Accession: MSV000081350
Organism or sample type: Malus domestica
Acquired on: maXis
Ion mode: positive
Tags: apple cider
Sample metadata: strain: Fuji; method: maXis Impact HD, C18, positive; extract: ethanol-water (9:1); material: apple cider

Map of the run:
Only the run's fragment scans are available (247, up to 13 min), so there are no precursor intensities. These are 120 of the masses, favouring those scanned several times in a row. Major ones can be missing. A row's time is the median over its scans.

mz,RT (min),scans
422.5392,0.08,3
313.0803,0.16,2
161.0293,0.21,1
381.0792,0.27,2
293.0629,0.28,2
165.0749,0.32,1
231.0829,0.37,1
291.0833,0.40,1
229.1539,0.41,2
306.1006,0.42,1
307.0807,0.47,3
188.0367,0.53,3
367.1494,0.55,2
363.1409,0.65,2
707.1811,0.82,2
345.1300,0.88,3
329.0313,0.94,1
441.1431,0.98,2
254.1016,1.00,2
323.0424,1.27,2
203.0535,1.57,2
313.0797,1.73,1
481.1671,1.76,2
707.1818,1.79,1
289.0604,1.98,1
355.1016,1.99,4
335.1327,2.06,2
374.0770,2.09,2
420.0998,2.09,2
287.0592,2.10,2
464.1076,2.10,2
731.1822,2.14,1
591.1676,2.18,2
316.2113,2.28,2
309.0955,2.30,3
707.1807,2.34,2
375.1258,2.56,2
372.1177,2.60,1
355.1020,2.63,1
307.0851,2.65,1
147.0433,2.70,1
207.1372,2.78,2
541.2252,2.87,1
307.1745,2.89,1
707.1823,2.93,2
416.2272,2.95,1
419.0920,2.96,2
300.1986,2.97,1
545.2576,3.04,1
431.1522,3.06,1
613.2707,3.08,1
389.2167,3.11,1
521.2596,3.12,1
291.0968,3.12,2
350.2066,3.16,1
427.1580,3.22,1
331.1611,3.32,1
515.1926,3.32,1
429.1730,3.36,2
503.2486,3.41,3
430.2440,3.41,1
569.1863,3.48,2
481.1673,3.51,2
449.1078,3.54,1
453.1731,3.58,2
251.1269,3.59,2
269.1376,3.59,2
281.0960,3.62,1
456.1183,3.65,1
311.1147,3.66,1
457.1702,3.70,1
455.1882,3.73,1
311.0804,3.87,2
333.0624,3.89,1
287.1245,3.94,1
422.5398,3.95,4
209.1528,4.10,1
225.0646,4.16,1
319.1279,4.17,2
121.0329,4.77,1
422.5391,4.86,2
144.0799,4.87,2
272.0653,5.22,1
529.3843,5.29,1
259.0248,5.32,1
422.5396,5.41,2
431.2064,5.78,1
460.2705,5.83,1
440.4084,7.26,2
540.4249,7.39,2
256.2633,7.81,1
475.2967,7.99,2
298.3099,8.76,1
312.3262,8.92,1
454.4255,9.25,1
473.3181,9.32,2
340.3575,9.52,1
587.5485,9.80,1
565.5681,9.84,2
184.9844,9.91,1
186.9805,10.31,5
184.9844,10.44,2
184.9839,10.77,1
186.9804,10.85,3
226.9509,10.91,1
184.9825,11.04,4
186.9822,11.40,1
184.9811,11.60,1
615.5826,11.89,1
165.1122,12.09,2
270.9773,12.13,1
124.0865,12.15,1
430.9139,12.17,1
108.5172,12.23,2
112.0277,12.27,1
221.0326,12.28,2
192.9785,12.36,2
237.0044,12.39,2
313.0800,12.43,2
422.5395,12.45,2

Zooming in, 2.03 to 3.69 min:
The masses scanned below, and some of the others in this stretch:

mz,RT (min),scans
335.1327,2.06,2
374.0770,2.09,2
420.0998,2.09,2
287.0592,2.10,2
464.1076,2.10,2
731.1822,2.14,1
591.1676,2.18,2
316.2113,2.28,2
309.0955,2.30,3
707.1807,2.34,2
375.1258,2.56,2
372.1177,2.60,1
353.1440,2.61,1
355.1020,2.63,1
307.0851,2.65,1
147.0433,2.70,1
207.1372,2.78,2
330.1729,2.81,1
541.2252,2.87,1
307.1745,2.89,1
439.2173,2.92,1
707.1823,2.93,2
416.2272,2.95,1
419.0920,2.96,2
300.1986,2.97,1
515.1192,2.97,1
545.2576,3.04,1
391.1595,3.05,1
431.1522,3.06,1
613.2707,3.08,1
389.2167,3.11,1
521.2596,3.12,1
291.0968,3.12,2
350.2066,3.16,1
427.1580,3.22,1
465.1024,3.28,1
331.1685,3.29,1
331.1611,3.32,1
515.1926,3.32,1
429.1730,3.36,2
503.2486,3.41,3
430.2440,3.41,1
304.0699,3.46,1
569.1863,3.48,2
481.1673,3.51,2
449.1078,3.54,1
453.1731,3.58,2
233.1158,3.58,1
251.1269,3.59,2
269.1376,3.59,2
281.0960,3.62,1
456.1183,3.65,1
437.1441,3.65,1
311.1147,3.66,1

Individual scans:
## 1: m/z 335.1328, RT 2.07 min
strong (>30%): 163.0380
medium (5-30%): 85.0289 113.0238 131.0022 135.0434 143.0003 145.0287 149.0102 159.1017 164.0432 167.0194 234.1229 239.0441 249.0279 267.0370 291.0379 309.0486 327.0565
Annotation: Low-mass fragments fit 159.1017 C8H15O3+, 113.0238 C5H5O3+, 85.0289 C4H5O2+.

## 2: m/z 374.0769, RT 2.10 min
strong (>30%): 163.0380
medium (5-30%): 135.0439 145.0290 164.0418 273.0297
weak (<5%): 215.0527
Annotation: Ranked ion formulas (unconfirmed): C15H15F3N3O3S+ 0.83. Top candidate: [M+H]+ of C15H14F3N3O3S.

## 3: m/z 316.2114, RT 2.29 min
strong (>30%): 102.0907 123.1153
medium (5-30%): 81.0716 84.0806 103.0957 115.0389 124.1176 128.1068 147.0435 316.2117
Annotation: Ion C16H30NO5+, likely [M+H]+ of C16H29NO5; structure open. Class: Fatty Acyls.
Possible structures for C16H29NO5 [M+H]+ (probability):
- COC(=O)CCC(=O)OCCN1C(C)(C)CC(O)CC1(C)C: 0.11
- CC1(C)CC(OC(=O)CCCC(=O)O)CC(C)(C)N1CCO (in silico): 0.03
- COC(=O)CCC(=O)OC1CC(C)(C)N(CCO)C(C)(C)C1 (in silico): 0.03
- other: 0.83
Peak formulas, by exact mass:
- 84.0806 C5H10N+
- 102.0907 C5H12NO+
- 115.0389 C5H7O3+
- 128.1068 C7H14NO+
- 147.0435 C9H7O2+
- 316.2117 precursor

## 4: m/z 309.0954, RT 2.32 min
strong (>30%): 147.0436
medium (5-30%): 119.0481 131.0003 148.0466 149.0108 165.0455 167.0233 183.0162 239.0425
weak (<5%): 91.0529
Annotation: Best ion formula, uncertain: C15H17O7+. Class: Cinnamic acids and derivatives.
Peak formulas, by exact mass:
- 119.0481 C8H7O+
- 147.0436 C9H7O2+

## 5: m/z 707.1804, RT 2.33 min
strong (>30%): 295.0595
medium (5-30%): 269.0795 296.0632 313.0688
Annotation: [M+H]+ of C32H34O18; best candidate, uncertain: O=C(OC1CC(O)(C(=O)O)CC(O)C1O)C1=Cc2cc(O)c(O)cc2C(c2ccc(O)c(O)c2)C1C(=O)OC1CC(O)(C(=O)O)CC(O)C1O. Class: Aryltetralin lignans.
Possible structures for C32H34O18 [M+H]+ (probability):
- O=C(OC1CC(O)(C(=O)O)CC(O)C1O)C1=Cc2cc(O)c(O)cc2C(c2ccc(O)c(O)c2)C1C(=O)OC1CC(O)(C(=O)O)CC(O)C1O: 0.51
- O=C(C=Cc1cc(O)c2c(c1)C(c1ccc(O)c(O)c1)C(C(=O)OC1CC(O)(C(=O)O)CC(O)C1O)O2)OC1CC(O)(C(=O)O)CC(O)C1O: 0.04
- O=C(C=Cc1ccc(O)c2c1C(C(=O)OC1CC(O)(C(=O)O)CC(O)C1O)C(c1ccc(O)c(O)c1)O2)OC1CC(O)(C(=O)O)CC(O)C1O: 0.04
- O=C(C=Cc1cc(O)c2c(c1)C(C(=O)OC1CC(O)(C(=O)O)CC(O)C1O)C(c1ccc(O)c(O)c1)O2)OC1CC(O)(C(=O)O)CC(O)C1O: 0.03
- other: 0.38
Peak formulas, by exact mass:
- 269.0795 C16H13O4+
- 295.0595 C17H11O5+
- 313.0688 C17H13O6+

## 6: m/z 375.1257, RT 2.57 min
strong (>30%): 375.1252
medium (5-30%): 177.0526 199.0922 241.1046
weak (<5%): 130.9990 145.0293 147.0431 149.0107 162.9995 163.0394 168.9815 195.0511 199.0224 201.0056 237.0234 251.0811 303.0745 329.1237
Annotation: Ion C14H24NaO10+, likely [M+Na]+ of C14H24O10; structure open.

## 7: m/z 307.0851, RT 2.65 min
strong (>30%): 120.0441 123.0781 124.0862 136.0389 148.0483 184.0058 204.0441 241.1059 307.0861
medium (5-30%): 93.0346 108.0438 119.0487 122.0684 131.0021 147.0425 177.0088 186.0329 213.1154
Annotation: [M+H]+ of C13H14N4O3S, probably Cc1cc(C)nc(NS(=O)(=O)c2ccc(NC=O)cc2)n1.
Possible structures for C13H14N4O3S [M+H]+ (probability):
- Cc1cc(C)nc(NS(=O)(=O)c2ccc(NC=O)cc2)n1: 0.70
- other: 0.30
Peak formulas, by exact mass:
- 108.0438 C6H6NO+
- 119.0487 C8H7O+
- 120.0441 C7H6NO+ (*c1ccc(NC=O)cc1)
- 123.0781 C6H9N3+•
- 124.0862 C6H10N3+ (*Nc1nc(C)cc(C)n1)
- 136.0389 C7H6NO2+
- 147.0425 C7H5N3O+•
- 184.0058 C7H6NO3S+ (*S(=O)(=O)c1ccc(NC=O)cc1)
- 186.0329 C6H8N3O2S+ (*S(=O)(=O)Nc1nc(C)cc(C)n1)
- 204.0441 C6H10N3O3S+
- 307.0861 precursor

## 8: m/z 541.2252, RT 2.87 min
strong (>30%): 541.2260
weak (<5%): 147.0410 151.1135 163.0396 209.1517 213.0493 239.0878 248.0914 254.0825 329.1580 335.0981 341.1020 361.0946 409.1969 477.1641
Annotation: Best ion formula, uncertain: C24H38NaO12+. A better scan would help confirm this.

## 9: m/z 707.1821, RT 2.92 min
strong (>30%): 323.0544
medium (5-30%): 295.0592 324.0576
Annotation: Best ion formula, uncertain: C32H35O18+.
Peak formulas, by exact mass:
- 295.0592 C17H11O5+
- 323.0544 C18H11O6+

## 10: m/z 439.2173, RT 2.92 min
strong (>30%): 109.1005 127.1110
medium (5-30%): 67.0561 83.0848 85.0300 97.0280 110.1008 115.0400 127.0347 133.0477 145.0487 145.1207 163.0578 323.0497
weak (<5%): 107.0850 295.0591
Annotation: Ion C19H35O11+, likely [M+H]+ of C19H34O11; structure open. Class: Fatty Acyls.
Peak formulas, by exact mass:
- 83.0848 C6H11+
- 97.0280 C5H5O2+
- 107.0850 C8H11+
- 109.1005 C8H13+
- 127.1110 C8H15O+
- 145.0487 C6H9O4+

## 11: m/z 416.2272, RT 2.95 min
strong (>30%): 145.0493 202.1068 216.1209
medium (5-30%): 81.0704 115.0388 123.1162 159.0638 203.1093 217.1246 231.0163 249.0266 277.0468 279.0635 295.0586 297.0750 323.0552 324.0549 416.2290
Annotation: Ion C20H34NO8+, likely [M+H]+ of C20H33NO8; structure open. A better scan would help confirm this.
Peak formulas, by exact mass:
- 81.0704 C6H9+
- 115.0388 C5H7O3+
- 123.1162 C9H15+
- 145.0493 C6H9O4+
- 159.0638 C7H11O4+
- 202.1068 C9H16NO4+
- 416.2290 precursor

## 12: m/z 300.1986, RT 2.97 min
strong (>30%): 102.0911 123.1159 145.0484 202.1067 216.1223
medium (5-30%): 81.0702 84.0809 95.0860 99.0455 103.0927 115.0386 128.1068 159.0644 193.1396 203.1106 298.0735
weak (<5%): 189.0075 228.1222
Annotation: Reads as magnesium adduct ion (MgC12H31NO4Na+).

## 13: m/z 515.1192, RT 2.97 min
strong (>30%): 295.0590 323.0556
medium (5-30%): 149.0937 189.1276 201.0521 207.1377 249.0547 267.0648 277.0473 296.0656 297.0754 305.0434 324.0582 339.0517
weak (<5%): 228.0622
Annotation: Ion C25H23O12+, likely [M+H]+ of C25H22O12; structure open.
Peak formulas, by exact mass:
- 189.1276 C13H17O+
- 249.0547 C16H9O3+
- 267.0648 C16H11O4+
- 277.0473 C17H9O4+
- 295.0590 C17H11O5+
- 297.0754 C17H13O5+
- 323.0556 C18H11O6+

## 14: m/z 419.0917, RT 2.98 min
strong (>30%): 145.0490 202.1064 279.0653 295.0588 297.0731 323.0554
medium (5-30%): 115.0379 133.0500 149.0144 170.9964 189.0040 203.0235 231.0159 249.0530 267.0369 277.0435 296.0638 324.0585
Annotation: Likely metal adduct ion.

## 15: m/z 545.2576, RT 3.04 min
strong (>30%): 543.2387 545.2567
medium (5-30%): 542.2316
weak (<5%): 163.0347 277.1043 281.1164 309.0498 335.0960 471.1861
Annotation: Best ion formula, uncertain: C24H42NaO12+.

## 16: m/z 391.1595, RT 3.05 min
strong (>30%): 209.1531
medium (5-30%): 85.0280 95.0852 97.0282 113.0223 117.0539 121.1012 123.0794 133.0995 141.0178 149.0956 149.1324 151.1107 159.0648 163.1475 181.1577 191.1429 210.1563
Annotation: Ranked ion formulas (unconfirmed): C17H27O10+ 0.77. Top candidate: [M+H]+ of C17H26O10. Under C17H27O10+: assigned product ions: 209.1531 C13H21O2+, 191.1429 C13H19O+, 181.1577 C12H21O+, 163.1475 C12H19+, 159.0648 C7H11O4+, 151.1107 C10H15O+, 149.1324 C11H17+, 149.0956 C10H13O+, 141.0178 C6H5O4+, 123.0794 C8H11O+, 121.1012 C9H13+, 117.0539 C5H9O3+, 113.0223 C5H5O3+, 97.0282 C5H5O2+, 95.0852 C7H11+, 85.0280 C4H5O2+.

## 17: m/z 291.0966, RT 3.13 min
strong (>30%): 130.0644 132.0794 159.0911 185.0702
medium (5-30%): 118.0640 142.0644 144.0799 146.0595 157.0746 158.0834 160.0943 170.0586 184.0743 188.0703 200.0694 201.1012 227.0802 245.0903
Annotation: [M+H]+ of C14H14N2O5; best candidate, uncertain: Malonyltryptophan, O=C(O)CC(=O)NC(Cc1c[nH]c2ccccc12)C(=O)O. Class: Carboxylic acids and derivatives.
Possible structures for C14H14N2O5 [M+H]+ (probability):
- Malonyltryptophan, O=C(O)CC(=O)NC(Cc1c[nH]c2ccccc12)C(=O)O: 0.66
- other: 0.34
Peak formulas, by exact mass:
- 118.0640 C8H8N+
- 130.0644 C9H8N+
- 132.0794 C9H10N+
- 142.0644 C10H8N+
- 144.0799 C10H10N+
- 146.0595 C9H8NO+
- 157.0746 C10H9N2+
- 159.0911 C10H11N2+
- 170.0586 C11H8NO+
- 185.0702 C11H9N2O+
- 188.0703 C11H10NO2+
- 200.0694 C12H10NO2+ loss of C2H5NO3
- 201.1012 C12H13N2O+ loss of C2H2O4
- 227.0802 C13H11N2O2+ loss of CH2O2 + H2O
- 245.0903 C13H13N2O3+ loss of CH2O2

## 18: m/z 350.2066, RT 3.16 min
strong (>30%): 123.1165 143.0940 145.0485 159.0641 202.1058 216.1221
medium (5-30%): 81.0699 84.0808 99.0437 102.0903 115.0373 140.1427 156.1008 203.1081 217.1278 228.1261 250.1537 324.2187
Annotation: Ion C18H28N3O4+, likely [M+H]+ of C18H27N3O4; structure open. A better scan would help confirm this.
Peak formulas, by exact mass:
- 81.0699 C6H9+
- 84.0808 C5H10N+
- 99.0437 C5H7O2+
- 102.0903 C5H12NO+
- 123.1165 C9H15+
- 140.1427 C9H18N+
- 145.0485 C6H9O4+
- 156.1008 C8H14NO2+
- 159.0641 C7H11O4+
- 202.1058 C9H16NO4+
- 216.1221 C10H18NO4+
- 250.1537 C13H20N3O2+

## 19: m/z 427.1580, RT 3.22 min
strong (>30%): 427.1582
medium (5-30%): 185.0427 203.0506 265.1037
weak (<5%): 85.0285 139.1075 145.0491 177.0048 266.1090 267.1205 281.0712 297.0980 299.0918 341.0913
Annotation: Ion C18H28NaO10+, likely [M+Na]+ of C18H28O10; structure open.
Peak formulas, by exact mass:
- 85.0285 C4H5O2+
- 145.0491 C6H9O4+
- 185.0427 C6H10NaO5+
- 265.1037 C12H18NaO5+
- 299.0918 C17H15O5+
- 427.1582 precursor

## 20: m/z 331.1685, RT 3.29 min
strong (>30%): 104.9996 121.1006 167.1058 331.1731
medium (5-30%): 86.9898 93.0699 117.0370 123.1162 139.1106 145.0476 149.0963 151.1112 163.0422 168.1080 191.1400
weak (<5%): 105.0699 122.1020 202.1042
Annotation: Low-mass fragments fit 149.0963 C10H13O+, 123.1162 C9H15+, 121.1006 C9H13+, 93.0699 C7H9+. Ranked ion formulas (unconfirmed): C15H27N2O4S+ 0.28.

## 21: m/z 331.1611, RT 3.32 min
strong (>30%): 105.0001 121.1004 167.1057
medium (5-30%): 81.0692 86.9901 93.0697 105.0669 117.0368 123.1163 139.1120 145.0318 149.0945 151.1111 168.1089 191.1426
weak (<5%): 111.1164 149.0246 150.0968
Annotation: Low-mass fragments fit 139.1120 C9H15O+, 123.1163 C9H15+, 121.1004 C9H13+, 93.0697 C7H9+, 81.0692 C6H9+.

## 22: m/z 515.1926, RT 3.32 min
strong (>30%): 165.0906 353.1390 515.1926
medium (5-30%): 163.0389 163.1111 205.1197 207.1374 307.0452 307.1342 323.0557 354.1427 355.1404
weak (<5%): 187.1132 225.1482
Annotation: Best ion formula, uncertain: C22H36NaO10S+.
Peak formulas, by exact mass:
- 163.0389 C9H7O3+
- 163.1111 C11H15O+
- 165.0906 C10H13O2+
- 205.1197 C11H18NaO2+
- 207.1374 C13H19O2+
- 225.1482 C13H21O3+
- 307.0452 C9H16NaO8S+
- 323.0557 C13H16NaO6S+
- 353.1390 C16H26NaO5S+
- 355.1404 C14H27O8S+
- 515.1926 precursor

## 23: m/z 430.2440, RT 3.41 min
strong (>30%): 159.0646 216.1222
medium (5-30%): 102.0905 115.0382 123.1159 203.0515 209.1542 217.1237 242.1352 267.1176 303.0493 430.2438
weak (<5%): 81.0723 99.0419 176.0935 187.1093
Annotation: [M+H]+ of C21H35NO8, probably COC(=O)CCC(=O)OCCN1C(C)(C)CC(OC(=O)CCC(=O)OC)CC1(C)C. Class: Carboxylic acids and derivatives.
Possible structures for C21H35NO8 [M+H]+ (probability):
- COC(=O)CCC(=O)OCCN1C(C)(C)CC(OC(=O)CCC(=O)OC)CC1(C)C: 0.76
- other: 0.24
Peak formulas, by exact mass:
- 102.0905 C5H12NO+
- 115.0382 C5H7O3+ (*C(=O)CCC(=O)OC)
- 123.1159 C9H15+
- 159.0646 C7H11O4+ (*CCOC(=O)CCC(=O)OC)
- 209.1542 C13H21O2+
- 216.1222 C10H18NO4+
- 430.2438 precursor

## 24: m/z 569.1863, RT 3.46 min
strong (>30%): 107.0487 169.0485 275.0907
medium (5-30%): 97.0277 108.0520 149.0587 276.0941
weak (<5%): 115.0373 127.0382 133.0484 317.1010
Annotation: Ion C26H33O14+, likely [M+H]+ of C26H32O14; structure open.
Peak formulas, by exact mass:
- 97.0277 C5H5O2+
- 107.0487 C7H7O+
- 127.0382 C6H7O3+
- 133.0484 C5H9O4+
- 149.0587 C9H9O2+
- 169.0485 C8H9O4+
- 275.0907 C15H15O5+
- 317.1010 C17H17O6+

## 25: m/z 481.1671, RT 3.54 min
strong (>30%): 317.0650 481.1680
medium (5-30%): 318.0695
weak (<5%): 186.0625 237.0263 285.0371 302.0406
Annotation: Ion formula C21H30NaO11+; adduct and structure open. A better scan would help confirm this.

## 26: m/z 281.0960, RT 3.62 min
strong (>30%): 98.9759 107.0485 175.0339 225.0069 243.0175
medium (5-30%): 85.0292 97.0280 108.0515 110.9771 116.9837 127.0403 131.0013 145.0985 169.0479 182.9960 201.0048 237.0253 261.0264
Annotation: Low-mass fragments fit 85.0292 C4H5O2+.

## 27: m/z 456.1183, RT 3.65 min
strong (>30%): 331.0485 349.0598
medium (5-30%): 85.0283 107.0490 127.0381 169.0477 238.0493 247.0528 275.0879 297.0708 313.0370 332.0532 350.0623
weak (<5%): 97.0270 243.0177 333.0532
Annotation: Low-mass fragments fit 85.0283 C4H5O2+. Ranked ion formulas (unconfirmed): C25H18N3O6+ 0.14.

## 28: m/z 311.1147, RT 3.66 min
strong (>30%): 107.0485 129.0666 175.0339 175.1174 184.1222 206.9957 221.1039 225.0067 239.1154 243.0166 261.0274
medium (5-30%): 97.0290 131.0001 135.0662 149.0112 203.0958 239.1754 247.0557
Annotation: Low-mass fragments fit 97.0290 C5H5O2+.

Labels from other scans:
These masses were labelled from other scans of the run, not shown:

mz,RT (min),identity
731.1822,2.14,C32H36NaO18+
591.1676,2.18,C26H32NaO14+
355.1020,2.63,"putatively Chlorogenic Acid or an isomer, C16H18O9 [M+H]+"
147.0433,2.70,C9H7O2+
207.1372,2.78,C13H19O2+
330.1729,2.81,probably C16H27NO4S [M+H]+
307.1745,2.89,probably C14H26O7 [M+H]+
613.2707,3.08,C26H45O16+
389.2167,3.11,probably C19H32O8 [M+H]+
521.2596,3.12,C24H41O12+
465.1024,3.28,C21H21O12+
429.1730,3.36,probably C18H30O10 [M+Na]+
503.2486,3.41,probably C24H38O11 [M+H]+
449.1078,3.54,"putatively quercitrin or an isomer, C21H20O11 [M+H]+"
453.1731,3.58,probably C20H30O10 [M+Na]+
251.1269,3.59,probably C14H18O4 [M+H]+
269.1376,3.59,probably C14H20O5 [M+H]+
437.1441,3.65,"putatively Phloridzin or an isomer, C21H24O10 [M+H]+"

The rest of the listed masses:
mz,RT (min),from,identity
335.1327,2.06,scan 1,unassigned
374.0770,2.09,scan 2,unassigned
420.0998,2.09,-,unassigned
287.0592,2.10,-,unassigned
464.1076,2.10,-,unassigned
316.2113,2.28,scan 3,probably C16H29NO5 [M+H]+
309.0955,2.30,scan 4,tentatively C15H17O7+
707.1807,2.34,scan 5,"tentatively O=C(OC1CC(O)(C(=O)O)CC(O)C1O)C1=Cc2cc(O)c(O)cc2C(c2ccc(O)c(O)c2)C1C(=O)OC1CC(O)(C(=O)O)CC(O)C1O, C32H34O18 [M+H]+"
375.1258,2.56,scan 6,probably C14H24O10 [M+Na]+
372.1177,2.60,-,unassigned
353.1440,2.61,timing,probably [M+H]+ of the molecule that gives 375.1258 (C14H24O10)
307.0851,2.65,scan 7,"likely Cc1cc(C)nc(NS(=O)(=O)c2ccc(NC=O)cc2)n1, C13H14N4O3S [M+H]+"
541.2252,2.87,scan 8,tentatively C24H38NaO12+
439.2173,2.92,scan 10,probably C19H34O11 [M+H]+
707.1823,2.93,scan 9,tentatively C32H35O18+
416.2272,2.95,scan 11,probably C20H33NO8 [M+H]+
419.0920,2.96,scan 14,probably a metal adduct ion
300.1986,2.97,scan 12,probably a magnesium adduct ion
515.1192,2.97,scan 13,probably C25H22O12 [M+H]+
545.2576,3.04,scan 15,tentatively C24H42NaO12+
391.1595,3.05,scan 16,unassigned
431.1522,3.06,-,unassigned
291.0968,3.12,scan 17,"tentatively Malonyltryptophan, C14H14N2O5 [M+H]+"
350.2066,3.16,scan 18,probably C18H27N3O4 [M+H]+
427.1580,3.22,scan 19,probably C18H28O10 [M+Na]+
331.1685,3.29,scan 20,unassigned
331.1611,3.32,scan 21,unassigned
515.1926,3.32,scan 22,tentatively C22H36NaO10S+
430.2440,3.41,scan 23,"likely COC(=O)CCC(=O)OCCN1C(C)(C)CC(OC(=O)CCC(=O)OC)CC1(C)C, C21H35NO8 [M+H]+, usually a lab contaminant"
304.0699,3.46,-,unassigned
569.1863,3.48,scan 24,probably C26H32O14 [M+H]+
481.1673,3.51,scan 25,probably C21H30NaO11+
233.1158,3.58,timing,probably [M+H-2H2O]+ of the molecule that gives 269.1376 (C14H20O5)
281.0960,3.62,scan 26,unassigned
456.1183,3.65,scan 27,unassigned
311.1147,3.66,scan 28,unassigned

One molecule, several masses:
- At 2.56 min, 2 masses probably come from one molecule, C14H24O10: 375.1258 [M+Na]+ and 353.1440 [M+H]+.
- At 3.59 min, 2 masses probably come from one molecule, C14H20O5: 269.1376 [M+H]+ and 233.1158 [M+H-2H2O]+.